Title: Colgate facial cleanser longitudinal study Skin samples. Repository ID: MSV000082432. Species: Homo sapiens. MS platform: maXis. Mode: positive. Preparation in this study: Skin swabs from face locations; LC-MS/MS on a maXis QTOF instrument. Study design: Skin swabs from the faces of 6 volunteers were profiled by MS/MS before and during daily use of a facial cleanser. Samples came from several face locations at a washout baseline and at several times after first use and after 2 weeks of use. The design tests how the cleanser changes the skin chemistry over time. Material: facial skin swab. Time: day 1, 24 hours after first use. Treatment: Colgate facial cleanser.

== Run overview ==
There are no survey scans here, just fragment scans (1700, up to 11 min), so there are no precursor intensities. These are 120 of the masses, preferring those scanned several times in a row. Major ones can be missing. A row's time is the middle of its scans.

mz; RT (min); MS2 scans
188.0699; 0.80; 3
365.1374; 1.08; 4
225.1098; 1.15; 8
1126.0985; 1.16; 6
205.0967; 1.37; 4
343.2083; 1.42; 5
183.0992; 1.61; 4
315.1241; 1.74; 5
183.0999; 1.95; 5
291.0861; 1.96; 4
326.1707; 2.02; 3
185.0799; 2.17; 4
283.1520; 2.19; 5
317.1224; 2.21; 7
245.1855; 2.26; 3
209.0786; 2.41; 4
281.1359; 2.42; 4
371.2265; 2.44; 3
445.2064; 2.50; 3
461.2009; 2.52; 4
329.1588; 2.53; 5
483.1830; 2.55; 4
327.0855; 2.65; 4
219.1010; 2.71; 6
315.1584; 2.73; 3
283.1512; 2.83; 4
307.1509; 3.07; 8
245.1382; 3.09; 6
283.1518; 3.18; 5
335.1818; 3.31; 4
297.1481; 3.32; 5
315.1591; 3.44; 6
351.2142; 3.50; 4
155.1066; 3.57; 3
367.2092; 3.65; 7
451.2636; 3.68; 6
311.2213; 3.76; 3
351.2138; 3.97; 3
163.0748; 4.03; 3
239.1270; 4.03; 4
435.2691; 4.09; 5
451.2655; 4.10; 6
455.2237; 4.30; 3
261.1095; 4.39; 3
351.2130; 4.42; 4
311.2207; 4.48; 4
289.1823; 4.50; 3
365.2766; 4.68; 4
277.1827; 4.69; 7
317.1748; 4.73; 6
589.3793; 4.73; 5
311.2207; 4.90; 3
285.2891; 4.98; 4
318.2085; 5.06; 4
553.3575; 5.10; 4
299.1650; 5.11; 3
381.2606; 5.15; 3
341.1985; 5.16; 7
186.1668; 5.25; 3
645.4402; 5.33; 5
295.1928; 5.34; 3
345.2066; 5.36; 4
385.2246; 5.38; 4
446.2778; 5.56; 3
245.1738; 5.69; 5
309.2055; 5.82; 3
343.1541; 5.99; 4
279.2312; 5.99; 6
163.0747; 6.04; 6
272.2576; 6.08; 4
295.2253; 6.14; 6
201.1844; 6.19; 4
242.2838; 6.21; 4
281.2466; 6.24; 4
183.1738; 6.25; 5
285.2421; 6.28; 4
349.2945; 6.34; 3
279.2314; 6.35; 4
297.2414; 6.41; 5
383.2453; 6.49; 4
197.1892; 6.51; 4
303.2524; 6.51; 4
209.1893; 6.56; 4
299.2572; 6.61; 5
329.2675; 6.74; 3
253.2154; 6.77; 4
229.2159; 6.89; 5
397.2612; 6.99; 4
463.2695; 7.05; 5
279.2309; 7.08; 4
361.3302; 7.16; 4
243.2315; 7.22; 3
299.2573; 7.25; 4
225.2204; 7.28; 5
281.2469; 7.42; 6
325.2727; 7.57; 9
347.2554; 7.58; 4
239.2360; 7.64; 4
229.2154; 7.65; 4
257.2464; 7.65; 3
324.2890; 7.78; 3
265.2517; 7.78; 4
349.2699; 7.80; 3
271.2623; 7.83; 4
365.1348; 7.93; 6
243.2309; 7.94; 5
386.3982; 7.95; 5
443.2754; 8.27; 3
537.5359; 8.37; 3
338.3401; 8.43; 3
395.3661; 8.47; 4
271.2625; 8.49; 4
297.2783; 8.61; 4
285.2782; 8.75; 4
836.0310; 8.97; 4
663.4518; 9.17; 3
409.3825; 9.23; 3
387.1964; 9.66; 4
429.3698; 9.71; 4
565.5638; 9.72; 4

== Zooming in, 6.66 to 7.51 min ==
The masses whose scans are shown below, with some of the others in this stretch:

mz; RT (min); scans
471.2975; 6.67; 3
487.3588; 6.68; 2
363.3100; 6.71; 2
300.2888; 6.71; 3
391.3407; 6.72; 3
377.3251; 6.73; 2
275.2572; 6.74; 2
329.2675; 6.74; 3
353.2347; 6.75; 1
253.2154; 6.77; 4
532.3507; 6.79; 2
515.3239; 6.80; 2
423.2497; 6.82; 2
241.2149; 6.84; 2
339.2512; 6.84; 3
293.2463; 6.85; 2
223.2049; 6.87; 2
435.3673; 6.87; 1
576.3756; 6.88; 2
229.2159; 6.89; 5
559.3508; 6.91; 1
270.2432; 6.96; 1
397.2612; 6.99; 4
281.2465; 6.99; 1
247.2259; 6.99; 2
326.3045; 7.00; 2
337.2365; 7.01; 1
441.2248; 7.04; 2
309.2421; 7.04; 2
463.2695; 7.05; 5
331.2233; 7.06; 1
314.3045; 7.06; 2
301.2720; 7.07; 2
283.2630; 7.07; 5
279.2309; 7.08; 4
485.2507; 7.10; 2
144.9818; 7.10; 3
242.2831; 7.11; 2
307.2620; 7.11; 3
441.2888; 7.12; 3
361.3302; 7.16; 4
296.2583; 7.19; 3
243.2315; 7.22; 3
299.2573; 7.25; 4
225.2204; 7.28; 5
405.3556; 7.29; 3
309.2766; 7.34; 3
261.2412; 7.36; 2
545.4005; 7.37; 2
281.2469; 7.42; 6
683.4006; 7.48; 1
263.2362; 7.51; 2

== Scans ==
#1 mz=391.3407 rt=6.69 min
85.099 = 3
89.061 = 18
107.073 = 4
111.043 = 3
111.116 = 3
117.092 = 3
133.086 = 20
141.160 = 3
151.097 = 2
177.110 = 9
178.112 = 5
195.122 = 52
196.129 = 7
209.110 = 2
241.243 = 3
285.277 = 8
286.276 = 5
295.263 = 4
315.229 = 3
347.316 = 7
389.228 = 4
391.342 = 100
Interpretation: C22H47O5+; most likely C22H46O5 as [M+H]+. No structure assigned. Class: Organooxygen compounds.
Ranked candidates for C22H46O5 [M+H]+: 48% 2-[2-[2-(2-tetradecoxyethoxy)ethoxy]ethoxy]ethanol, CCCCCCCCCCCCCCOCCOCCOCCOCCO; 52% none of these

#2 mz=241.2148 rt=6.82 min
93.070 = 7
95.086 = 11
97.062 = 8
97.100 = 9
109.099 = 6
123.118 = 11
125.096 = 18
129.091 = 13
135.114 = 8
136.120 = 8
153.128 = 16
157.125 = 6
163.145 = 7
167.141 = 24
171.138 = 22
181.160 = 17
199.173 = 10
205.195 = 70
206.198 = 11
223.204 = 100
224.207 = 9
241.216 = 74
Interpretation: Assigned ions: 223.204 C15H27O+, 205.195 C15H25+, 171.138 C10H19O2+, 153.128 C10H17O+, 129.091 C7H13O2+, 125.096 C8H13O+. C15H29O2+; most likely C15H28O2 as [M+H]+. No structure assigned.

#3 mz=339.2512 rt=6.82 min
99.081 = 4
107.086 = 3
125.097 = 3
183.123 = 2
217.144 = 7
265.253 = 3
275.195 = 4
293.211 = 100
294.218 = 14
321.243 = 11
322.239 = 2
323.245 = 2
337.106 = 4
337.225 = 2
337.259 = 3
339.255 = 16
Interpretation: Fragment formulas: 321.243 C20H33O3+, 293.211 C18H29O3+, 217.144 C11H21O4+. Tentatively the lipid FA 18:3;O2 ethyl ester (C20H34O4, [M+H]+).

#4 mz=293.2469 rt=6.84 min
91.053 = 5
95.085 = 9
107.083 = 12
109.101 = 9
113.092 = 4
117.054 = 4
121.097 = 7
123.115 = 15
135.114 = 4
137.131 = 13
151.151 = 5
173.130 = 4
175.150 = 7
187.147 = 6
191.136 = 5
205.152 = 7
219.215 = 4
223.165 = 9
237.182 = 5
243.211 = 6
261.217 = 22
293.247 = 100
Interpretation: Ion formula C19H33O2+; adduct and structure open.

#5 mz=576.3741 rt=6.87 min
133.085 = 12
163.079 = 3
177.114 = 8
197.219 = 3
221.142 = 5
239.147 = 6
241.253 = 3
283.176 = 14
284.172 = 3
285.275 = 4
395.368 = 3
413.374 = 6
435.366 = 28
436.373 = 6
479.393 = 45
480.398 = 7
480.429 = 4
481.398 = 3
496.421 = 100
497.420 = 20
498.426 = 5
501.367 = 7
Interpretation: Assigned ions: 479.393 C26H55O7+, 435.366 C24H51O6+. Ion formula probably C26H58NO10S+.

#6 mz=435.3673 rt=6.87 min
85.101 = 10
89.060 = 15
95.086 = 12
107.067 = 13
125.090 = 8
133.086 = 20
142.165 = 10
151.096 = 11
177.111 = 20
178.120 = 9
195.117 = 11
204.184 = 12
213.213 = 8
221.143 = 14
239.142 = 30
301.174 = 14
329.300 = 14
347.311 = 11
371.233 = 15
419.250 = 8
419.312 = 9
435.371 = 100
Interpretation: Fragment formulas: 151.096 C6H15O4+, 95.086 C7H11+, 85.101 C6H13+. Ion formula probably C24H51O6+.

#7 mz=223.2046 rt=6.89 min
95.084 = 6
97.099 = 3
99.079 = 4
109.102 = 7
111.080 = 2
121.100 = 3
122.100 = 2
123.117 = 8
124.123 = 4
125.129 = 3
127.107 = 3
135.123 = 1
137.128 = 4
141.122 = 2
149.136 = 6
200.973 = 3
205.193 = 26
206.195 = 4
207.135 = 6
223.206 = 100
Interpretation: Comes out with scan 2, and the two masses fit one molecule, C15H28O2, as [M+H]+ there and [M+H-H2O]+ here. That would make the ion C15H27O+.

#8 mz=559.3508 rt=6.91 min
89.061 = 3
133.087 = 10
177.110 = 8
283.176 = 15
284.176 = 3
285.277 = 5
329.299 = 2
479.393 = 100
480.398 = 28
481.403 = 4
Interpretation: Peaks explained: 479.393 C26H55O7+, 283.176 C12H27O7+, 133.087 C6H13O3+. [M+H]+ of C26H54O10S; a weak lead is CCCCCCCCCCCCCCOCCOCCOCCOCCOCCOCCOS(=O)(=O)O or something close to it. Class: Organic sulfuric acids and derivatives.

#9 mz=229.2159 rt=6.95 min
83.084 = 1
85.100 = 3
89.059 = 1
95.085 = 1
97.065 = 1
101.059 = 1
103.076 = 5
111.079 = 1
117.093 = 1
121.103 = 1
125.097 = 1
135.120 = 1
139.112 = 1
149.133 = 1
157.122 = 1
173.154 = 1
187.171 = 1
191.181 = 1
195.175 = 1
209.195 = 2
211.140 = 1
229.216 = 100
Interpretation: Ion formula C14H29O2+; adduct and structure open. Class: Fatty Acyls. Possibly formed in the source.

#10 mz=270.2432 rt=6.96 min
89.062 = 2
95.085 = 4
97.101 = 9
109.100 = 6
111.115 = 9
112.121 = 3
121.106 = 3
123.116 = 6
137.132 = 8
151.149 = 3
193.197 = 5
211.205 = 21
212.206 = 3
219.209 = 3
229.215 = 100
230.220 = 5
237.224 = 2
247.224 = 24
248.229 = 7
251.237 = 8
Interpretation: Ion formula probably C16H32NO2+.

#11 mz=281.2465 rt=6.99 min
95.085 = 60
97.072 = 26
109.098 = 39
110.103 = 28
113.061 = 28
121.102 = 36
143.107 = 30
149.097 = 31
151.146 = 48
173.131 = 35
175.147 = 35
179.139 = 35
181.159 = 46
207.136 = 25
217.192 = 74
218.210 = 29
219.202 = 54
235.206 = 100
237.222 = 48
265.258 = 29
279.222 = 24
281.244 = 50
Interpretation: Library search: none. Formula: undetermined. Losses from the precursor: C2H6O to 235.206. Low-mass fragments fit 121.102 C9H13+, 95.085 C7H11+.

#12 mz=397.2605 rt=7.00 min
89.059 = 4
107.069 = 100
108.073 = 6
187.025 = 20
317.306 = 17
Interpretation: [M+H]+ of C19H40O6S; a weak lead is 2-(2-pentadecoxyethoxy)ethyl hydrogen sulfate, CCCCCCCCCCCCCCCOCCOCCOS(=O)(=O)O or something close to it.

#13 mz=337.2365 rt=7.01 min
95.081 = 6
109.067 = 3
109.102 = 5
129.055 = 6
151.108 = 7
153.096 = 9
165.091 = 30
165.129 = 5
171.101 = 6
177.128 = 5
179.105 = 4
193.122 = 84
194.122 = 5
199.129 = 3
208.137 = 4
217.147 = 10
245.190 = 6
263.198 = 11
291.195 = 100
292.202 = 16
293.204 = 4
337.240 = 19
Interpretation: Fragments: 291.195 C18H27O3+, 193.122 C12H17O2+, 165.091 C10H13O2+. Tentatively the lipid FA 18:4;O2 ethyl ester (C20H32O4, [M+H]+).

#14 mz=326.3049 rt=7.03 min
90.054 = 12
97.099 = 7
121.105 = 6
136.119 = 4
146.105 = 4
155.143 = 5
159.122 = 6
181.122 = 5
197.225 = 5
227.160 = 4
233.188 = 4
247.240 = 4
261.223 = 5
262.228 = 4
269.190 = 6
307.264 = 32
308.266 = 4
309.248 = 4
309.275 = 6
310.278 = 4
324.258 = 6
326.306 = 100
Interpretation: Ion formula probably C20H40NO2+.

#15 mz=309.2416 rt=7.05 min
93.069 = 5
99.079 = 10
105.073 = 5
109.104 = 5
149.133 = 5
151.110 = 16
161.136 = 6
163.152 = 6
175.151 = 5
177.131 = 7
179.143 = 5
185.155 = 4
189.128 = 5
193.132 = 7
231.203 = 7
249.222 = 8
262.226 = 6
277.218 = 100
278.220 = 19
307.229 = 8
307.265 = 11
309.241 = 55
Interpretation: Ion formula probably C19H33O3+.

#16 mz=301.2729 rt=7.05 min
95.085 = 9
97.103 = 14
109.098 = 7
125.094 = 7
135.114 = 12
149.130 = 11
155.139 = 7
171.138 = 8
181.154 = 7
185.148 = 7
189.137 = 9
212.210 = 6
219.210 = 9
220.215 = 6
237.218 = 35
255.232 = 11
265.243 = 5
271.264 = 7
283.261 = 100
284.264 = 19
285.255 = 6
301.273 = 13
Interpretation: C18H37O3+; most likely C18H36O3 as [M+H]+. No structure assigned. A better scan would help confirm this.
Ranked candidates for C18H36O3 [M+H]+: 14% 2-hydroxyoctadecanoate, CCCCCCCCCCCCCCCCC(O)C(=O)O; 5% 2,4,6-tripentyl-1,3,5-trioxane, CCCCCC1OC(CCCCC)OC(CCCCC)O1; 81% none of these

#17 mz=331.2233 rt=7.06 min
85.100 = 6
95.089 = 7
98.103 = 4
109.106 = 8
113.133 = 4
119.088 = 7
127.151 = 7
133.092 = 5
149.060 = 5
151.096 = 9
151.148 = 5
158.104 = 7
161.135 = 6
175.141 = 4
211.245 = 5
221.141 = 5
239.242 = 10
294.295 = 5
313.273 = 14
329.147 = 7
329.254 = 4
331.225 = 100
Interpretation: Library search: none. Formula: undetermined. Low-mass fragments fit 151.148 C11H19+, 113.133 C8H17+.

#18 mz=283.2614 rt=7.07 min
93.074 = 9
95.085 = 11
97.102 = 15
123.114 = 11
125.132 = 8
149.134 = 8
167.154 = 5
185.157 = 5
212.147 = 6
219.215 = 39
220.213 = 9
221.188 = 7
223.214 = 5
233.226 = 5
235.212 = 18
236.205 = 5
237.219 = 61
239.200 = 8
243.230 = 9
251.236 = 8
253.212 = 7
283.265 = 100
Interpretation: Ion formula probably C18H35O2+.

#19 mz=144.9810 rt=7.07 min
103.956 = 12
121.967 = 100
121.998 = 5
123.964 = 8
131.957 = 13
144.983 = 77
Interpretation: Reads as inorganic or metal-containing ion.

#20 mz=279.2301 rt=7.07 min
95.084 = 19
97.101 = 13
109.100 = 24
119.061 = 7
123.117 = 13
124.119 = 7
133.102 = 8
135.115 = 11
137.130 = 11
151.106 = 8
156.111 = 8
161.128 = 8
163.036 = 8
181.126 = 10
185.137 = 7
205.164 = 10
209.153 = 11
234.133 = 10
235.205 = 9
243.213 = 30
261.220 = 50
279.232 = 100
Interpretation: Ion formula C18H31O2+; adduct and structure open.

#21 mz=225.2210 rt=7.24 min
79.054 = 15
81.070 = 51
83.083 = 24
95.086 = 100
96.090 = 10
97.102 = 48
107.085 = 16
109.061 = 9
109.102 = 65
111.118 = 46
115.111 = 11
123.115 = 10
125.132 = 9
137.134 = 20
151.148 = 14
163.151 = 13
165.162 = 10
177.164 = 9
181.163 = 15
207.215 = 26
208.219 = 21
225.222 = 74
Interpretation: Ion formula C15H29O+; adduct and structure open.

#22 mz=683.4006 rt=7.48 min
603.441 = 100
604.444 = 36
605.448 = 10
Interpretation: C31H64NaO12S+; most likely C31H64O12S as [M+Na]+. No structure assigned.
Ranked candidates for C31H64O12S [M+Na]+: 19% CCCCCCCCCCCCCCCOCCOCCOCCOCCOCCOCCOCCOCCOS(=O)(=O)O (in silico); 81% none of these

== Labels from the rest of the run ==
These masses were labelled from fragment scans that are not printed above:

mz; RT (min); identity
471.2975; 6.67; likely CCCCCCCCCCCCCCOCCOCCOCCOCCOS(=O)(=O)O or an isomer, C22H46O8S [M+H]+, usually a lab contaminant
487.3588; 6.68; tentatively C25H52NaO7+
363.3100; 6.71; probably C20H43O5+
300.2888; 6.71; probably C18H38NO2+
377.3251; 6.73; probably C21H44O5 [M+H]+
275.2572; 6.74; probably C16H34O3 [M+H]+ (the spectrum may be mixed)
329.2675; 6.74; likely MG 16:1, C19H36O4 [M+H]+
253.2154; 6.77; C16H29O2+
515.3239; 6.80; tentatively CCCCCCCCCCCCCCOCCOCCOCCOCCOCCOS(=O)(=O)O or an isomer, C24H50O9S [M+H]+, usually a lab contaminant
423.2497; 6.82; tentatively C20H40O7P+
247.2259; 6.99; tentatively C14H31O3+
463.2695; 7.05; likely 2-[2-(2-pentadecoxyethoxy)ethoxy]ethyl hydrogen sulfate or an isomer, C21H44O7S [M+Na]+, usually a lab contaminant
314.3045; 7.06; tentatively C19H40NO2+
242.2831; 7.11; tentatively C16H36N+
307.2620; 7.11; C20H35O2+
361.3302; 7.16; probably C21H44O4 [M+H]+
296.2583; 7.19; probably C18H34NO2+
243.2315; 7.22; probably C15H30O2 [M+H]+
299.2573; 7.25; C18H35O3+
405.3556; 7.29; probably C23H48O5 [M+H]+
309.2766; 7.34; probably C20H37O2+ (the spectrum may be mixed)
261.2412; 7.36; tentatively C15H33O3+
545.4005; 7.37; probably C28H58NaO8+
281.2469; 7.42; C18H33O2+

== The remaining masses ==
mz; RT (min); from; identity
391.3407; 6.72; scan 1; probably C22H46O5 [M+H]+
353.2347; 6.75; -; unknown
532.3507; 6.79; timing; probably [M+NH4]+ of the molecule that gives 515.3239 (tentatively CCCCCCCCCCCCCCOCCOCCOCCOCCOCCOS(=O)(=O)O or an isomer), usually a lab contaminant
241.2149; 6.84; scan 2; probably C15H28O2 [M+H]+
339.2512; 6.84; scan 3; tentatively FA 18:3;O2 ethyl ester, C20H34O4 [M+H]+
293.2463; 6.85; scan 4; probably C19H33O2+
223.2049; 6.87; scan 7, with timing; probably [M+H-H2O]+ of the molecule that gives 241.2149 (C15H28O2)
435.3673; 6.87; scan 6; tentatively C24H51O6+
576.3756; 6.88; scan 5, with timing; probably [M+NH4]+ of the molecule that gives 559.3508 (tentatively CCCCCCCCCCCCCCOCCOCCOCCOCCOCCOCCOS(=O)(=O)O or an isomer), usually a lab contaminant
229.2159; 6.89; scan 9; C14H29O2+
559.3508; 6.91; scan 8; tentatively CCCCCCCCCCCCCCOCCOCCOCCOCCOCCOCCOS(=O)(=O)O or an isomer, C26H54O10S [M+H]+, usually a lab contaminant
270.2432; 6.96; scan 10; tentatively C16H32NO2+
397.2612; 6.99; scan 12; tentatively 2-(2-pentadecoxyethoxy)ethyl hydrogen sulfate or an isomer, C19H40O6S [M+H]+, usually a lab contaminant
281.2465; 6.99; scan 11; unknown
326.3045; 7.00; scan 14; tentatively C20H40NO2+
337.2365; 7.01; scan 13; tentatively FA 18:4;O2 ethyl ester, C20H32O4 [M+H]+
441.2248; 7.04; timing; probably [M+2Na-H]+ of the molecule that gives 397.2612 (C19H40O6S), usually a lab contaminant
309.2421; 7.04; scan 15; tentatively C19H33O3+
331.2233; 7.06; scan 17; unknown
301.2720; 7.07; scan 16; probably C18H36O3 [M+H]+
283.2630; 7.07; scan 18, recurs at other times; tentatively C18H35O2+ (perhaps background, or a peak's tail)
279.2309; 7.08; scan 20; probably C18H31O2+
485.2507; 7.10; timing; probably [M+2Na-H]+ of the molecule that gives 463.2695 (C21H44O7S), usually a lab contaminant
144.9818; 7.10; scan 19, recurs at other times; probably an inorganic or metal-containing ion (perhaps background, or a peak's tail)
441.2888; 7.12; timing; probably [M+H]+ of the molecule that gives 463.2695 (C21H44O7S), usually a lab contaminant
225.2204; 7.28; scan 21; C15H29O+
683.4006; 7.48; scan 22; probably C31H64O12S [M+Na]+
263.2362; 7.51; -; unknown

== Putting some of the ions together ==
- At 6.80 min, 2 masses probably come from one molecule, tentatively CCCCCCCCCCCCCCOCCOCCOCCOCCOCCOS(=O)(=O)O or an isomer (C24H50O9S), usually a lab contaminant: 515.3239 [M+H]+ and 532.3507 [M+NH4]+.
- At 6.84 min, 2 masses probably come from one molecule, C15H28O2: 241.2149 [M+H]+ and 223.2049 [M+H-H2O]+.
- At 6.91 min, 2 masses probably come from one molecule, tentatively CCCCCCCCCCCCCCOCCOCCOCCOCCOCCOCCOS(=O)(=O)O or an isomer (C26H54O10S), usually a lab contaminant: 559.3508 [M+H]+ and 576.3756 [M+NH4]+.
- At 6.99 min, 2 masses probably come from one molecule, tentatively 2-(2-pentadecoxyethoxy)ethyl hydrogen sulfate or an isomer (C19H40O6S), usually a lab contaminant: 397.2612 [M+H]+ and 441.2248 [M+2Na-H]+.
- At 7.05 min, 3 masses probably come from one molecule, likely 2-[2-(2-pentadecoxyethoxy)ethoxy]ethyl hydrogen sulfate or an isomer (C21H44O7S), usually a lab contaminant: 463.2695 [M+Na]+, 441.2888 [M+H]+ and 485.2507 [M+2Na-H]+.